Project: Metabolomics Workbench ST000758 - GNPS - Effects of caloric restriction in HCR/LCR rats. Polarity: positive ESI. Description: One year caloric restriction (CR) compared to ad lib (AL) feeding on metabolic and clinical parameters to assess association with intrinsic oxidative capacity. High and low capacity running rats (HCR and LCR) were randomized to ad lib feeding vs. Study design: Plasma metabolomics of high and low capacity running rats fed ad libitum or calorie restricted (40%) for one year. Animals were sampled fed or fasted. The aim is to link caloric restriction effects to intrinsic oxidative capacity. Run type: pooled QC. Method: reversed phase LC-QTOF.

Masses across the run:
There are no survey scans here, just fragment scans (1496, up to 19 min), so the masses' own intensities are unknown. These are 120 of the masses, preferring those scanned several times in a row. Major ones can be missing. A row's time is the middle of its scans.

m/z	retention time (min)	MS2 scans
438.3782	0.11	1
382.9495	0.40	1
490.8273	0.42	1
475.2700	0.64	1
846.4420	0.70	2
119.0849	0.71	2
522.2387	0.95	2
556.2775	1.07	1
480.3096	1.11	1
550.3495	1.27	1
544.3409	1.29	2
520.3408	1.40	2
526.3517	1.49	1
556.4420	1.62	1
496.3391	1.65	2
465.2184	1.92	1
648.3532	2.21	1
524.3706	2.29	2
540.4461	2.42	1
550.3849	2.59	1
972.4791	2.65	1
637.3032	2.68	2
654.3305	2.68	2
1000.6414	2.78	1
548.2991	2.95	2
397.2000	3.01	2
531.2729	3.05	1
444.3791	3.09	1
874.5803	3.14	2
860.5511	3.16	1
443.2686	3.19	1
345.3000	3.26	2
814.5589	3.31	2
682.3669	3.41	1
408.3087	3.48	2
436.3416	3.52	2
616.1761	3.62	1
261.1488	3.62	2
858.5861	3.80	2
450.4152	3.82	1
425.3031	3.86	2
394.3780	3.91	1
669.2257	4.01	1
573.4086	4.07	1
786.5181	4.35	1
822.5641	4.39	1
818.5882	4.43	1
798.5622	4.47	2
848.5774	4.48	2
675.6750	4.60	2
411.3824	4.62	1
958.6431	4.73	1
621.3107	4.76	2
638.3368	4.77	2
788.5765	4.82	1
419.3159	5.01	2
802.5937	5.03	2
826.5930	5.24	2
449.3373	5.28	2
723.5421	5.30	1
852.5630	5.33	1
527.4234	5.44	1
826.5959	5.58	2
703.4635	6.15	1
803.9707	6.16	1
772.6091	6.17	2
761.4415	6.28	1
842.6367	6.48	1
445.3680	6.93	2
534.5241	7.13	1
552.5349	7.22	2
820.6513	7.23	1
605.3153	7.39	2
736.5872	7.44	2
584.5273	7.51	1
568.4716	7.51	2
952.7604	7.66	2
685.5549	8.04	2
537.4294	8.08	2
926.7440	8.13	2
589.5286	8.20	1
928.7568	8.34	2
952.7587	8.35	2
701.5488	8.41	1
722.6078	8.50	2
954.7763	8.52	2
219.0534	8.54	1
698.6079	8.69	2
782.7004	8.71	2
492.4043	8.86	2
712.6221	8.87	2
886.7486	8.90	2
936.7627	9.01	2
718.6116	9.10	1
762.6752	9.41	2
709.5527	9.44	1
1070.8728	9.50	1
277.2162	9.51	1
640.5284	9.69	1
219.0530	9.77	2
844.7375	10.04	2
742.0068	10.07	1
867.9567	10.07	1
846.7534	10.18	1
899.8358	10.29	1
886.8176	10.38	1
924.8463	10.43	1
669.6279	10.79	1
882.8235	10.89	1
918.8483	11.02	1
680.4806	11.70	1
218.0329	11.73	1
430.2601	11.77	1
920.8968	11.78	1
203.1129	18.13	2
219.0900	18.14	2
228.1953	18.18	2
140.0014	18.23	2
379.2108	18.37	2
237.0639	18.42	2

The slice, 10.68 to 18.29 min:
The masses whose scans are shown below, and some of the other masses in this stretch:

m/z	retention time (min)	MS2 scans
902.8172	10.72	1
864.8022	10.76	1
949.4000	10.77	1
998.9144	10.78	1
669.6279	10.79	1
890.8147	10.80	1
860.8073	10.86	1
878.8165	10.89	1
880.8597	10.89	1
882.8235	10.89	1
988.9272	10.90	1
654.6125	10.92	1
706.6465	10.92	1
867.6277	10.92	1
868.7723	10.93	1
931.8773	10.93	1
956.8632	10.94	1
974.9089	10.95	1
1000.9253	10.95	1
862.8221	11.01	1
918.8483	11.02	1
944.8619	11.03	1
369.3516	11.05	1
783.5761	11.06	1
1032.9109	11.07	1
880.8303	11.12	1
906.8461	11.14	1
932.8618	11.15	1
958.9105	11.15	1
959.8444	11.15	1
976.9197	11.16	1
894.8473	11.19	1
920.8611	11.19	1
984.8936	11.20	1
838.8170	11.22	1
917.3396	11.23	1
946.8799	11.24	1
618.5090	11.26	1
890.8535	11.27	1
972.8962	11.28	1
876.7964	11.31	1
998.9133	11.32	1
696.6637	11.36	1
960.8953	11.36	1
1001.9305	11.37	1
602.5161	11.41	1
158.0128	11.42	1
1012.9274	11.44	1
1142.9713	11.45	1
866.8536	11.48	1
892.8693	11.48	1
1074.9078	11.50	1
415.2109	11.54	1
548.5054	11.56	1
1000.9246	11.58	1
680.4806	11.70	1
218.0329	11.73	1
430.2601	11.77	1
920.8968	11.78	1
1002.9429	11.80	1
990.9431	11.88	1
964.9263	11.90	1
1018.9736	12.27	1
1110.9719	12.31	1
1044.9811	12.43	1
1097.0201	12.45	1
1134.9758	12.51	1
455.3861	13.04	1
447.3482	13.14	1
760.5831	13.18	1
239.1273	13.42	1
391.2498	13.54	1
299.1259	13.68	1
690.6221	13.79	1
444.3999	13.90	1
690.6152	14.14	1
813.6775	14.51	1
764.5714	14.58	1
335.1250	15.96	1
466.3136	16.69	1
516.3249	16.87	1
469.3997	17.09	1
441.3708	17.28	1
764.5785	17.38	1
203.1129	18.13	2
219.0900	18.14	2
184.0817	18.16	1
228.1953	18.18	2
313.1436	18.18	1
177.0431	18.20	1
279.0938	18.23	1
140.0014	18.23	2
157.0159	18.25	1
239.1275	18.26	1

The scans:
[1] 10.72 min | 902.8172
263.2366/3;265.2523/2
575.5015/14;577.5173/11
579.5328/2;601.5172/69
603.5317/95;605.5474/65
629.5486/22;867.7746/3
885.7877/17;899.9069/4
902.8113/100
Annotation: Level 3: TG 54:3 | C57H104O6 | [M+NH4]+.
Assigned peaks:
575.5015: C37H67O4+
577.5173: C37H69O4+
601.5172: C39H69O4+
629.5486: C41H73O4+
885.7877: C57H105O6+ loss of NH3
902.8113: precursor

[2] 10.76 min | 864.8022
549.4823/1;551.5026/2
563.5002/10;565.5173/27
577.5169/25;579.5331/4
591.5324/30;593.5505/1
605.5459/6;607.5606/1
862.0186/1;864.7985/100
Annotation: Level 3: TG 51:1 | C54H102O6 | [M+NH4]+.
Assigned peaks:
551.5026: C35H67O4+
565.5173: C36H69O4+
577.5169: C37H69O4+
579.5331: C37H71O4+
591.5324: C38H71O4+
593.5505: C38H73O4+
864.7985: precursor

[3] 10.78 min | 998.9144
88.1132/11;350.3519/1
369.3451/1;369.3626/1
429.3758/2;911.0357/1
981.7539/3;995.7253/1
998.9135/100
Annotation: Tentative composition C64H120NO6+. A better scan would help confirm this.
Assigned peaks:
429.3758: C29H49O2+
998.9135: precursor

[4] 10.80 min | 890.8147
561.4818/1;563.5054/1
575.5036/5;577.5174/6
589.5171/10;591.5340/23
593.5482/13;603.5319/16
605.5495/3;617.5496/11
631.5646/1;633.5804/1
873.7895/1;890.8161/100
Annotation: [M+NH4]+ of TG 53:2, C56H104O6 (rule-based lipid annotation).
Assigned peaks:
563.5054: C36H67O4+
575.5036: C37H67O4+
577.5174: C37H69O4+
589.5171: C38H69O4+
591.5340: C38H71O4+
593.5482: C38H73O4+
605.5495: C39H73O4+
617.5496: C40H73O4+
631.5646: C41H75O4+
633.5804: C41H77O4+
873.7895: C56H105O6+ loss of NH3
890.8161: precursor

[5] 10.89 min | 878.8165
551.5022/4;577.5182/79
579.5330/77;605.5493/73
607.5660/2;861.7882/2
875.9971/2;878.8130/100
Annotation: Lipid: TG 52:1 (C55H104O6, [M+NH4]+).
Assigned peaks:
551.5022: C35H67O4+
577.5182: C37H69O4+
579.5330: C37H71O4+
605.5493: C39H73O4+
878.8130: precursor

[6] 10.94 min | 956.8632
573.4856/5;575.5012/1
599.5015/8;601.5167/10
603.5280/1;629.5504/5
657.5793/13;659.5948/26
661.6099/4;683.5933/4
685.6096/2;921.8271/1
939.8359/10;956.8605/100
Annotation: triacylglycerol; TG 58:4; C61H110O6; [M+NH4]+.
Assigned peaks:
573.4856: C37H65O4+
575.5012: C37H67O4+
599.5015: C39H67O4+
601.5167: C39H69O4+
629.5504: C41H73O4+
657.5793: C43H77O4+
659.5948: C43H79O4+
921.8271: C61H109O5+ loss of H2O + NH3
939.8359: C61H111O6+ loss of NH3
956.8605: precursor

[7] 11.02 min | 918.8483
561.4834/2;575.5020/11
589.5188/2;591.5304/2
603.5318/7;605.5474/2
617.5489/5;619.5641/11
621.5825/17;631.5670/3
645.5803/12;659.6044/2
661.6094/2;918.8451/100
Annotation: triacylglycerol; TG 55:2; C58H108O6; [M+NH4]+. Sum composition; the individual chains are not resolved.
Assigned peaks:
575.5020: C37H67O4+
589.5188: C38H69O4+
617.5489: C40H73O4+
619.5641: C40H75O4+
621.5825: C40H77O4+
631.5670: C41H75O4+
645.5803: C42H77O4+
918.8451: precursor

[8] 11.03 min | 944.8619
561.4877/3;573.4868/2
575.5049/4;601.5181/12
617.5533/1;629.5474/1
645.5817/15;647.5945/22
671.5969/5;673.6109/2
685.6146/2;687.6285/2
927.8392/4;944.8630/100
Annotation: [M+NH4]+ of TG 57:3, C60H110O6 (rule-based lipid annotation).
Assigned peaks:
561.4877: C36H65O4+
573.4868: C37H65O4+
575.5049: C37H67O4+
601.5181: C39H69O4+
617.5533: C40H73O4+
645.5817: C42H77O4+
671.5969: C44H79O4+
673.6109: C44H81O4+
685.6146: C45H81O4+
687.6285: C45H83O4+
927.8392: C60H111O6+ loss of NH3
944.8630: precursor

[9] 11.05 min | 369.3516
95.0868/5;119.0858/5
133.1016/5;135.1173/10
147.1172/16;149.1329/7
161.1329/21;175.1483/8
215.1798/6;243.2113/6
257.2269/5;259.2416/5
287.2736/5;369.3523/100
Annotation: Composition C27H45+; not identified further. Class: Steroids and steroid derivatives.
Assigned peaks:
119.0858: C9H11+
133.1016: C10H13+
135.1173: C10H15+
147.1172: C11H15+
149.1329: C11H17+
161.1329: C12H17+
175.1483: C13H19+
215.1798: C16H23+
243.2113: C18H27+
257.2269: C19H29+
259.2416: C19H31+
287.2736: C21H35+ loss of C6H10
369.3523: precursor

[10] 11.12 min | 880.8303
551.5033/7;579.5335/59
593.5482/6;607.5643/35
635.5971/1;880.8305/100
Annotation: [M+NH4]+ of TG 52:0, C55H106O6 (rule-based lipid annotation). Only the total of carbons and double bonds is known.
Assigned peaks:
551.5033: C35H67O4+
579.5335: C37H71O4+
593.5482: C38H73O4+
607.5643: C39H75O4+
880.8305: precursor

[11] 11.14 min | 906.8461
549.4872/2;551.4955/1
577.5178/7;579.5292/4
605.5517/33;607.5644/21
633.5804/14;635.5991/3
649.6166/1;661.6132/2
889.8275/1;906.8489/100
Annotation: [M+NH4]+ of TG 54:1, C57H108O6 (rule-based lipid annotation).
Assigned peaks:
549.4872: C35H65O4+
577.5178: C37H69O4+
605.5517: C39H73O4+
607.5644: C39H75O4+
633.5804: C41H77O4+
635.5991: C41H79O4+
661.6132: C43H81O4+
906.8489: precursor

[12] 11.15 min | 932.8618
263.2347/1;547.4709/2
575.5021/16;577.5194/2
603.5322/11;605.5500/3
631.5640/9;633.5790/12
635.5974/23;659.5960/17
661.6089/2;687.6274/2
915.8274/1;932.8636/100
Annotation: Lipid: TG 56:2 (C59H110O6, [M+NH4]+).
Assigned peaks:
547.4709: C35H63O4+
575.5021: C37H67O4+
577.5194: C37H69O4+
605.5500: C39H73O4+
631.5640: C41H75O4+
635.5974: C41H79O4+
659.5960: C43H79O4+
687.6274: C45H83O4+
932.8636: precursor

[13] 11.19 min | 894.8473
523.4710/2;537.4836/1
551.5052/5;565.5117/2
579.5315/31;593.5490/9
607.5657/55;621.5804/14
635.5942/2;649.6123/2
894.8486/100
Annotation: Lipid: TG 53:0 (C56H108O6, [M+NH4]+).
Assigned peaks:
551.5052: C35H67O4+
593.5490: C38H73O4+
607.5657: C39H75O4+
621.5804: C40H77O4+
649.6123: C42H81O4+
894.8486: precursor

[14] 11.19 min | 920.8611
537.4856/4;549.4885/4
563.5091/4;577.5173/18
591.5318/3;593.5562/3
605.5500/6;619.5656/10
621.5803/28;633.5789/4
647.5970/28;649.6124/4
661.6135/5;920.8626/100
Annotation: Lipid: TG 55:1 (C58H110O6, [M+NH4]+).
Assigned peaks:
549.4885: C35H65O4+
577.5173: C37H69O4+
605.5500: C39H73O4+
619.5656: C40H75O4+
621.5803: C40H77O4+
647.5970: C42H79O4+
649.6124: C42H81O4+
661.6135: C43H81O4+
920.8626: precursor

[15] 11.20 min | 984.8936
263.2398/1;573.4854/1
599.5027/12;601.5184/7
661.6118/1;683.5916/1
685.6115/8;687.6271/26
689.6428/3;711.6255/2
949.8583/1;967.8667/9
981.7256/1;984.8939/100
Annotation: Lipid: TG 60:4 (C63H114O6, [M+NH4]+).
Assigned peaks:
599.5027: C39H67O4+
601.5184: C39H69O4+
685.6115: C45H81O4+
687.6271: C45H83O4+
689.6428: C45H85O4+
949.8583: C63H113O5+ loss of H2O + NH3
967.8667: C63H115O6+ loss of NH3
984.8939: precursor

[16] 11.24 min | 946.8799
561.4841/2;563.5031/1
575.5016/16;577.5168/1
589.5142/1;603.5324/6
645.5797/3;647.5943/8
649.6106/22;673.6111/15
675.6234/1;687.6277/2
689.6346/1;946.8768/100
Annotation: [M+NH4]+ of TG 57:2, C60H112O6 (rule-based lipid annotation).
Assigned peaks:
563.5031: C36H67O4+
575.5016: C37H67O4+
603.5324: C39H71O4+
645.5797: C42H77O4+
649.6106: C42H81O4+
673.6111: C44H81O4+
687.6277: C45H83O4+
946.8768: precursor

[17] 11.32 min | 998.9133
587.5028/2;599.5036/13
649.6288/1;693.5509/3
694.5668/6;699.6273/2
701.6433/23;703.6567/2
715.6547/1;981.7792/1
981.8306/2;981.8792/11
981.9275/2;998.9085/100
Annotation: Composition C64H120NO6+; not identified further. Class: Glycerolipids.
Assigned peaks:
587.5028: C38H67O4+
599.5036: C39H67O4+
649.6288: C46H81O+
699.6273: C46H83O4+
701.6433: C46H85O4+
998.9085: precursor

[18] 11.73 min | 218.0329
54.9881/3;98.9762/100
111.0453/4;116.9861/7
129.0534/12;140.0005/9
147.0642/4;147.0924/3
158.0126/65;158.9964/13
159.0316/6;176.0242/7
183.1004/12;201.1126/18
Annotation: Probably not a sample metabolite as such: calcium adduct ion, CaC6H12NO5+.

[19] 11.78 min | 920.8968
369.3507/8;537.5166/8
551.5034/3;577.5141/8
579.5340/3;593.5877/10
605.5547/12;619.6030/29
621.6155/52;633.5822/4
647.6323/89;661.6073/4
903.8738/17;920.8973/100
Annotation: Tentative composition C59H118NO5+.
Assigned peaks:
369.3507: C27H45+
593.5877: C39H77O3+
619.6030: C41H79O3+
647.6323: C43H83O3+
903.8738: C59H115O5+ loss of NH3
920.8973: precursor

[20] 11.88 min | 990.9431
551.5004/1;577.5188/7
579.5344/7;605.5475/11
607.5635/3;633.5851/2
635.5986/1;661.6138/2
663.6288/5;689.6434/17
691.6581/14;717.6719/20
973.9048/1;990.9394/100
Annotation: [M+NH4]+ of TG 60:1, C63H120O6 (rule-based lipid annotation). Only the total of carbons and double bonds is known.
Assigned peaks:
577.5188: C37H69O4+
579.5344: C37H71O4+
633.5851: C41H77O4+
661.6138: C43H81O4+
663.6288: C43H83O4+
689.6434: C45H85O4+
691.6581: C45H87O4+
990.9394: precursor

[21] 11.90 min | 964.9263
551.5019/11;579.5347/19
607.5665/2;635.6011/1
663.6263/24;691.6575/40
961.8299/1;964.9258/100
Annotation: Level 3: TG 58:0 | C61H118O6 | [M+NH4]+.
Assigned peaks:
551.5019: C35H67O4+
579.5347: C37H71O4+
607.5665: C39H75O4+
663.6263: C43H83O4+
691.6575: C45H87O4+
964.9258: precursor

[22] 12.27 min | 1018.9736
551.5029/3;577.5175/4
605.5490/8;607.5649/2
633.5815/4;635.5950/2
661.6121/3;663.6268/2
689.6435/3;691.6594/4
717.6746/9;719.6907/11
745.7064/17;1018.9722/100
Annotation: Lipid: TG 62:1 (C65H124O6, [M+NH4]+).
Assigned peaks:
577.5175: C37H69O4+
605.5490: C39H73O4+
607.5649: C39H75O4+
633.5815: C41H77O4+
635.5950: C41H79O4+
661.6121: C43H81O4+
663.6268: C43H83O4+
689.6435: C45H85O4+
691.6594: C45H87O4+
717.6746: C47H89O4+
719.6907: C47H91O4+
745.7064: C49H93O4+
1018.9722: precursor

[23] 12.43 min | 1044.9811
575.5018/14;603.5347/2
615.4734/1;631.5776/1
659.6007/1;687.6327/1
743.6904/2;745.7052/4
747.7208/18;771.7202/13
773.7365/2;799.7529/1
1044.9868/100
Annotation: Ion C67H130NO6+, likely [M+NH4]+ of C67H126O6; structure open. Class: Glycerolipids.
Assigned peaks:
575.5018: C37H67O4+
603.5347: C39H71O4+
659.6007: C43H79O4+
687.6327: C45H83O4+
743.6904: C49H91O4+
745.7052: C49H93O4+
747.7208: C49H95O4+
771.7202: C51H95O4+
773.7365: C51H97O4+
1044.9868: precursor

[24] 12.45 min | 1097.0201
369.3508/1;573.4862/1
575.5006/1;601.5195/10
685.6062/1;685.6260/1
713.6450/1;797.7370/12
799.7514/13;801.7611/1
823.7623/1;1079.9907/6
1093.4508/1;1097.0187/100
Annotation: Ion C71H134NO6+, likely [M+NH4]+ of C71H130O6; structure open. Class: Glycerolipids.
Assigned peaks:
369.3508: C27H45+
713.6450: C47H85O4+
797.7370: C53H97O4+
799.7514: C53H99O4+
1079.9907: C71H131O6+ loss of NH3
1097.0187: precursor

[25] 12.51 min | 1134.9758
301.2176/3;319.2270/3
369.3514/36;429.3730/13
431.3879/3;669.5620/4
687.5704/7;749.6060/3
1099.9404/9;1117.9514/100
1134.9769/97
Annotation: Composition C71H133KNO6+; not identified further. Another ion of the same compound would help confirm this.
Assigned peaks:
369.3514: C27H45+
429.3730: C29H49O2+
687.5704: C42H80KO4+
1099.9404: C71H128KO5+ loss of H2O + NH3
1117.9514: C71H130KO6+ loss of NH3
1134.9769: precursor

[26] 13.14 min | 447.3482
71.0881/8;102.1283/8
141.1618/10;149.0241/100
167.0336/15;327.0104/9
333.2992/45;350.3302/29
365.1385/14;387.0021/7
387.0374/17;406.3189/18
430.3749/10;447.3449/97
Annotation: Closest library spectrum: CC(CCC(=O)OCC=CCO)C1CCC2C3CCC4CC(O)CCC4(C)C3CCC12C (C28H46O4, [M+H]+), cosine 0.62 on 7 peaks; too weak to name it. Fragments with one fitting formula: 102.1283 C6H16N+.

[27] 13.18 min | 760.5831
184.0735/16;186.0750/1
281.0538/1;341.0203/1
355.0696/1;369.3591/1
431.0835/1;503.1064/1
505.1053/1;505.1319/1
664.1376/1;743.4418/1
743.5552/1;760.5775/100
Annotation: Level 3: PC 34:1 | C42H82NO8P | [M+H]+.
Assigned peaks:
184.0735: C5H15NO4P+

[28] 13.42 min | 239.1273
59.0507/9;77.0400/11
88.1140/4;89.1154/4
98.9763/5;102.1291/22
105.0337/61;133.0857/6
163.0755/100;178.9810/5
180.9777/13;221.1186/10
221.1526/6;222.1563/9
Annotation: Tentative composition C13H19O4+. The call may need more than this one scan.
Assigned peaks:
105.0337: C7H5O+
133.0857: C6H13O3+
163.0755: C10H11O2+ loss of C3H8O2
221.1186: C13H17O3+ loss of H2O

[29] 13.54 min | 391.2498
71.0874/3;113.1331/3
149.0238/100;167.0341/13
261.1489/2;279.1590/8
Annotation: Tentative formulas, best first: C23H35O5+, score 0.24.

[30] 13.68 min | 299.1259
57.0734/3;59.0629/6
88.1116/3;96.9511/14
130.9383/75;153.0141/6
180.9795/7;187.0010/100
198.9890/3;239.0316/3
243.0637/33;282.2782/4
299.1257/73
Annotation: Ion C12H28O2PS2+, likely [M+H]+ of C12H27O2PS2; structure open.
Assigned peaks:
96.9511: H2O2PS+
130.9383: H4O2PS2+
153.0141: C4H10O2PS+
187.0010: C4H12O2PS2+
243.0637: C8H20O2PS2+ loss of C4H8
299.1257: precursor
Structure candidates for C12H27O2PS2 [M+H]+, most likely first:
0.08 1-bis(butylsulfanyl)phosphoryloxybutane, CCCCOP(=O)(SCCCC)SCCCC
0.08 CC(C)COP(=O)(SCC(C)C)SCC(C)C
0.03 2-bis(butan-2-ylsulfanyl)phosphoryloxybutane, CCC(C)OP(=O)(SC(C)CC)SC(C)CC
0.81 none of these

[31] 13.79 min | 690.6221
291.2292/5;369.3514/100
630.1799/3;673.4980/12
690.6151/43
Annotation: Tentatively the lipid CE 20:4 (C47H76O2, [M+NH4]+).
Assigned peaks:
369.3514: C27H45+
690.6151: precursor

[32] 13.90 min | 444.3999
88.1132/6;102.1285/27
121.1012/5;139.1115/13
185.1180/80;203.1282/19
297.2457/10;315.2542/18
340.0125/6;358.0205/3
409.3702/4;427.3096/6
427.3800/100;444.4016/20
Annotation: Fragments with one fitting formula: 121.1012 C9H13+, 102.1285 C6H16N+, 88.1132 C5H14N+.

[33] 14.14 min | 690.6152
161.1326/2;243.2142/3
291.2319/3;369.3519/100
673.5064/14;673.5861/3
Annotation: Lipid: CE 20:4 (C47H76O2, [M+NH4]+).
Assigned peaks:
369.3519: C27H45+

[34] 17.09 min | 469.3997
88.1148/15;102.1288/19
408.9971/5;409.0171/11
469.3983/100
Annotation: Tentative composition C27H53N2O4+.

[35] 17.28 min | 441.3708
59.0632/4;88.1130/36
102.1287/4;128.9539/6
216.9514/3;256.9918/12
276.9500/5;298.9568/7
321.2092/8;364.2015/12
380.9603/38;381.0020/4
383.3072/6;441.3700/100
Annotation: Fragments with one fitting formula: 102.1287 C6H16N+, 88.1130 C5H14N+.

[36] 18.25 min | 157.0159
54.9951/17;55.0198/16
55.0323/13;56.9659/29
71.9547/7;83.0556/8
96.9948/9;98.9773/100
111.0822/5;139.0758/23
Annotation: Likely inorganic or metal-containing ion.

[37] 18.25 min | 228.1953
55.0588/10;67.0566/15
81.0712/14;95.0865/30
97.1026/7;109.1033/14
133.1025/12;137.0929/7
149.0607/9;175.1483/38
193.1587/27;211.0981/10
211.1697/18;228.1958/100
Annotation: Composition C13H26NO2+; not identified further. Class: Fatty Acyls.
Assigned peaks:
95.0865: C7H11+
133.1025: C10H13+
175.1483: C13H19+ loss of 2 H2O + NH3
193.1587: C13H21O+ loss of H2O + NH3
211.1697: C13H23O2+ loss of NH3
228.1958: precursor

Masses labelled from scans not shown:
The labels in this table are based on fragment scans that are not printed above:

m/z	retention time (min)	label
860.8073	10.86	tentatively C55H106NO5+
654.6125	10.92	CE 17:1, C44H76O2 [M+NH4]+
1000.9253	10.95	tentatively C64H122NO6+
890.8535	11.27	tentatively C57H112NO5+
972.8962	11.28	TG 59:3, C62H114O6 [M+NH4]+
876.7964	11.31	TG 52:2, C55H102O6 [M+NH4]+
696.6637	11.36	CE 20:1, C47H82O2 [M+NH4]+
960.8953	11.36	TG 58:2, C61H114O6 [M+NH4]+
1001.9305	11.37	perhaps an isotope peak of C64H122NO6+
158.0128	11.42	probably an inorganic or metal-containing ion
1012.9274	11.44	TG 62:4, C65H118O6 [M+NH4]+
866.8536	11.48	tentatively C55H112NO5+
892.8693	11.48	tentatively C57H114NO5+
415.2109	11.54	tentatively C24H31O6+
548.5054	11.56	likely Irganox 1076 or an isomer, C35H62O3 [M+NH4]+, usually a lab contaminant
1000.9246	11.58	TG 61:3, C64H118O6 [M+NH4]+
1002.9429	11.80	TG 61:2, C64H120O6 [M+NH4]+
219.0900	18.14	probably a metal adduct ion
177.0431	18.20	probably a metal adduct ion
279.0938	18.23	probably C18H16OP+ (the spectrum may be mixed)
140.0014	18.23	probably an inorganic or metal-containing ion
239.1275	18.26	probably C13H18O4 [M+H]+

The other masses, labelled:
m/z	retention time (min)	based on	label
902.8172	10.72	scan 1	TG 54:3, C57H104O6 [M+NH4]+
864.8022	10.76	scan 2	TG 51:1, C54H102O6 [M+NH4]+
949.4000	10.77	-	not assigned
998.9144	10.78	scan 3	tentatively C64H120NO6+
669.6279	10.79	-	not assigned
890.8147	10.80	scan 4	TG 53:2, C56H104O6 [M+NH4]+
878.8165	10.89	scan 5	TG 52:1, C55H104O6 [M+NH4]+
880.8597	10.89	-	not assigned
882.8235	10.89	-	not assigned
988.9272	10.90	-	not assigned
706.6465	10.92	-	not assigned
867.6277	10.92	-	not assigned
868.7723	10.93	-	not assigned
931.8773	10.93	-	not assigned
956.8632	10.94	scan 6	TG 58:4, C61H110O6 [M+NH4]+
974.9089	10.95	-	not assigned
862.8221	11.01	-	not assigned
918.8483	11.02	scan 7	TG 55:2, C58H108O6 [M+NH4]+
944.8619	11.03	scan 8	TG 57:3, C60H110O6 [M+NH4]+
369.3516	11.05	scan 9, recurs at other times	C27H45+ (perhaps background, or a peak's tail)
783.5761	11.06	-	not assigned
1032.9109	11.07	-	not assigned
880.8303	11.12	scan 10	TG 52:0, C55H106O6 [M+NH4]+
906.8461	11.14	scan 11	TG 54:1, C57H108O6 [M+NH4]+
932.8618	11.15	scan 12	TG 56:2, C59H110O6 [M+NH4]+
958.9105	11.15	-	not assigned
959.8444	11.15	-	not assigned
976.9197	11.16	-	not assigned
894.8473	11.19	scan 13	TG 53:0, C56H108O6 [M+NH4]+
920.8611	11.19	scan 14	TG 55:1, C58H110O6 [M+NH4]+
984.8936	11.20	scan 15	TG 60:4, C63H114O6 [M+NH4]+
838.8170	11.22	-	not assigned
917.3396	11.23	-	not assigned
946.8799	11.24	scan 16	TG 57:2, C60H112O6 [M+NH4]+
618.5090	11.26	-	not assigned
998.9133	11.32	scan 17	C64H120NO6+
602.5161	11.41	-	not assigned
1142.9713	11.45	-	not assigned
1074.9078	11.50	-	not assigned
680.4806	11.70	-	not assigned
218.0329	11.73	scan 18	probably a calcium adduct ion
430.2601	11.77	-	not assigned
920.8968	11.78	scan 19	tentatively C59H118NO5+
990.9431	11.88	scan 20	TG 60:1, C63H120O6 [M+NH4]+
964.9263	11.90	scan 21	TG 58:0, C61H118O6 [M+NH4]+
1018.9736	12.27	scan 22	TG 62:1, C65H124O6 [M+NH4]+
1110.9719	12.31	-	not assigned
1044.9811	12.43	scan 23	probably C67H126O6 [M+NH4]+
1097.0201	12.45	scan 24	probably C71H130O6 [M+NH4]+
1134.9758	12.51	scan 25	probably C71H133KNO6+
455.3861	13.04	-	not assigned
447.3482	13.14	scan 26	not assigned
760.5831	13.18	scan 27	PC 34:1, C42H82NO8P [M+H]+
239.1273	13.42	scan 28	tentatively C13H19O4+
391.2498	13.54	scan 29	not assigned
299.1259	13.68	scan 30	probably C12H27O2PS2 [M+H]+
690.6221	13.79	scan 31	tentatively CE 20:4, C47H76O2 [M+NH4]+
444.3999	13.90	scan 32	not assigned
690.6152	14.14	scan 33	CE 20:4, C47H76O2 [M+NH4]+
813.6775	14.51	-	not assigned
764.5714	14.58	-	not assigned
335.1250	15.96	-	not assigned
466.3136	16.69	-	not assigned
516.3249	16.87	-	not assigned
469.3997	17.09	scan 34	tentatively C27H53N2O4+
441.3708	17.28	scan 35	not assigned
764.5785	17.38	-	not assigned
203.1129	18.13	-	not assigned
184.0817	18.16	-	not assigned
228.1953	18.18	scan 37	C13H26NO2+
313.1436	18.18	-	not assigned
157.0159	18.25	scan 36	probably an inorganic or metal-containing ion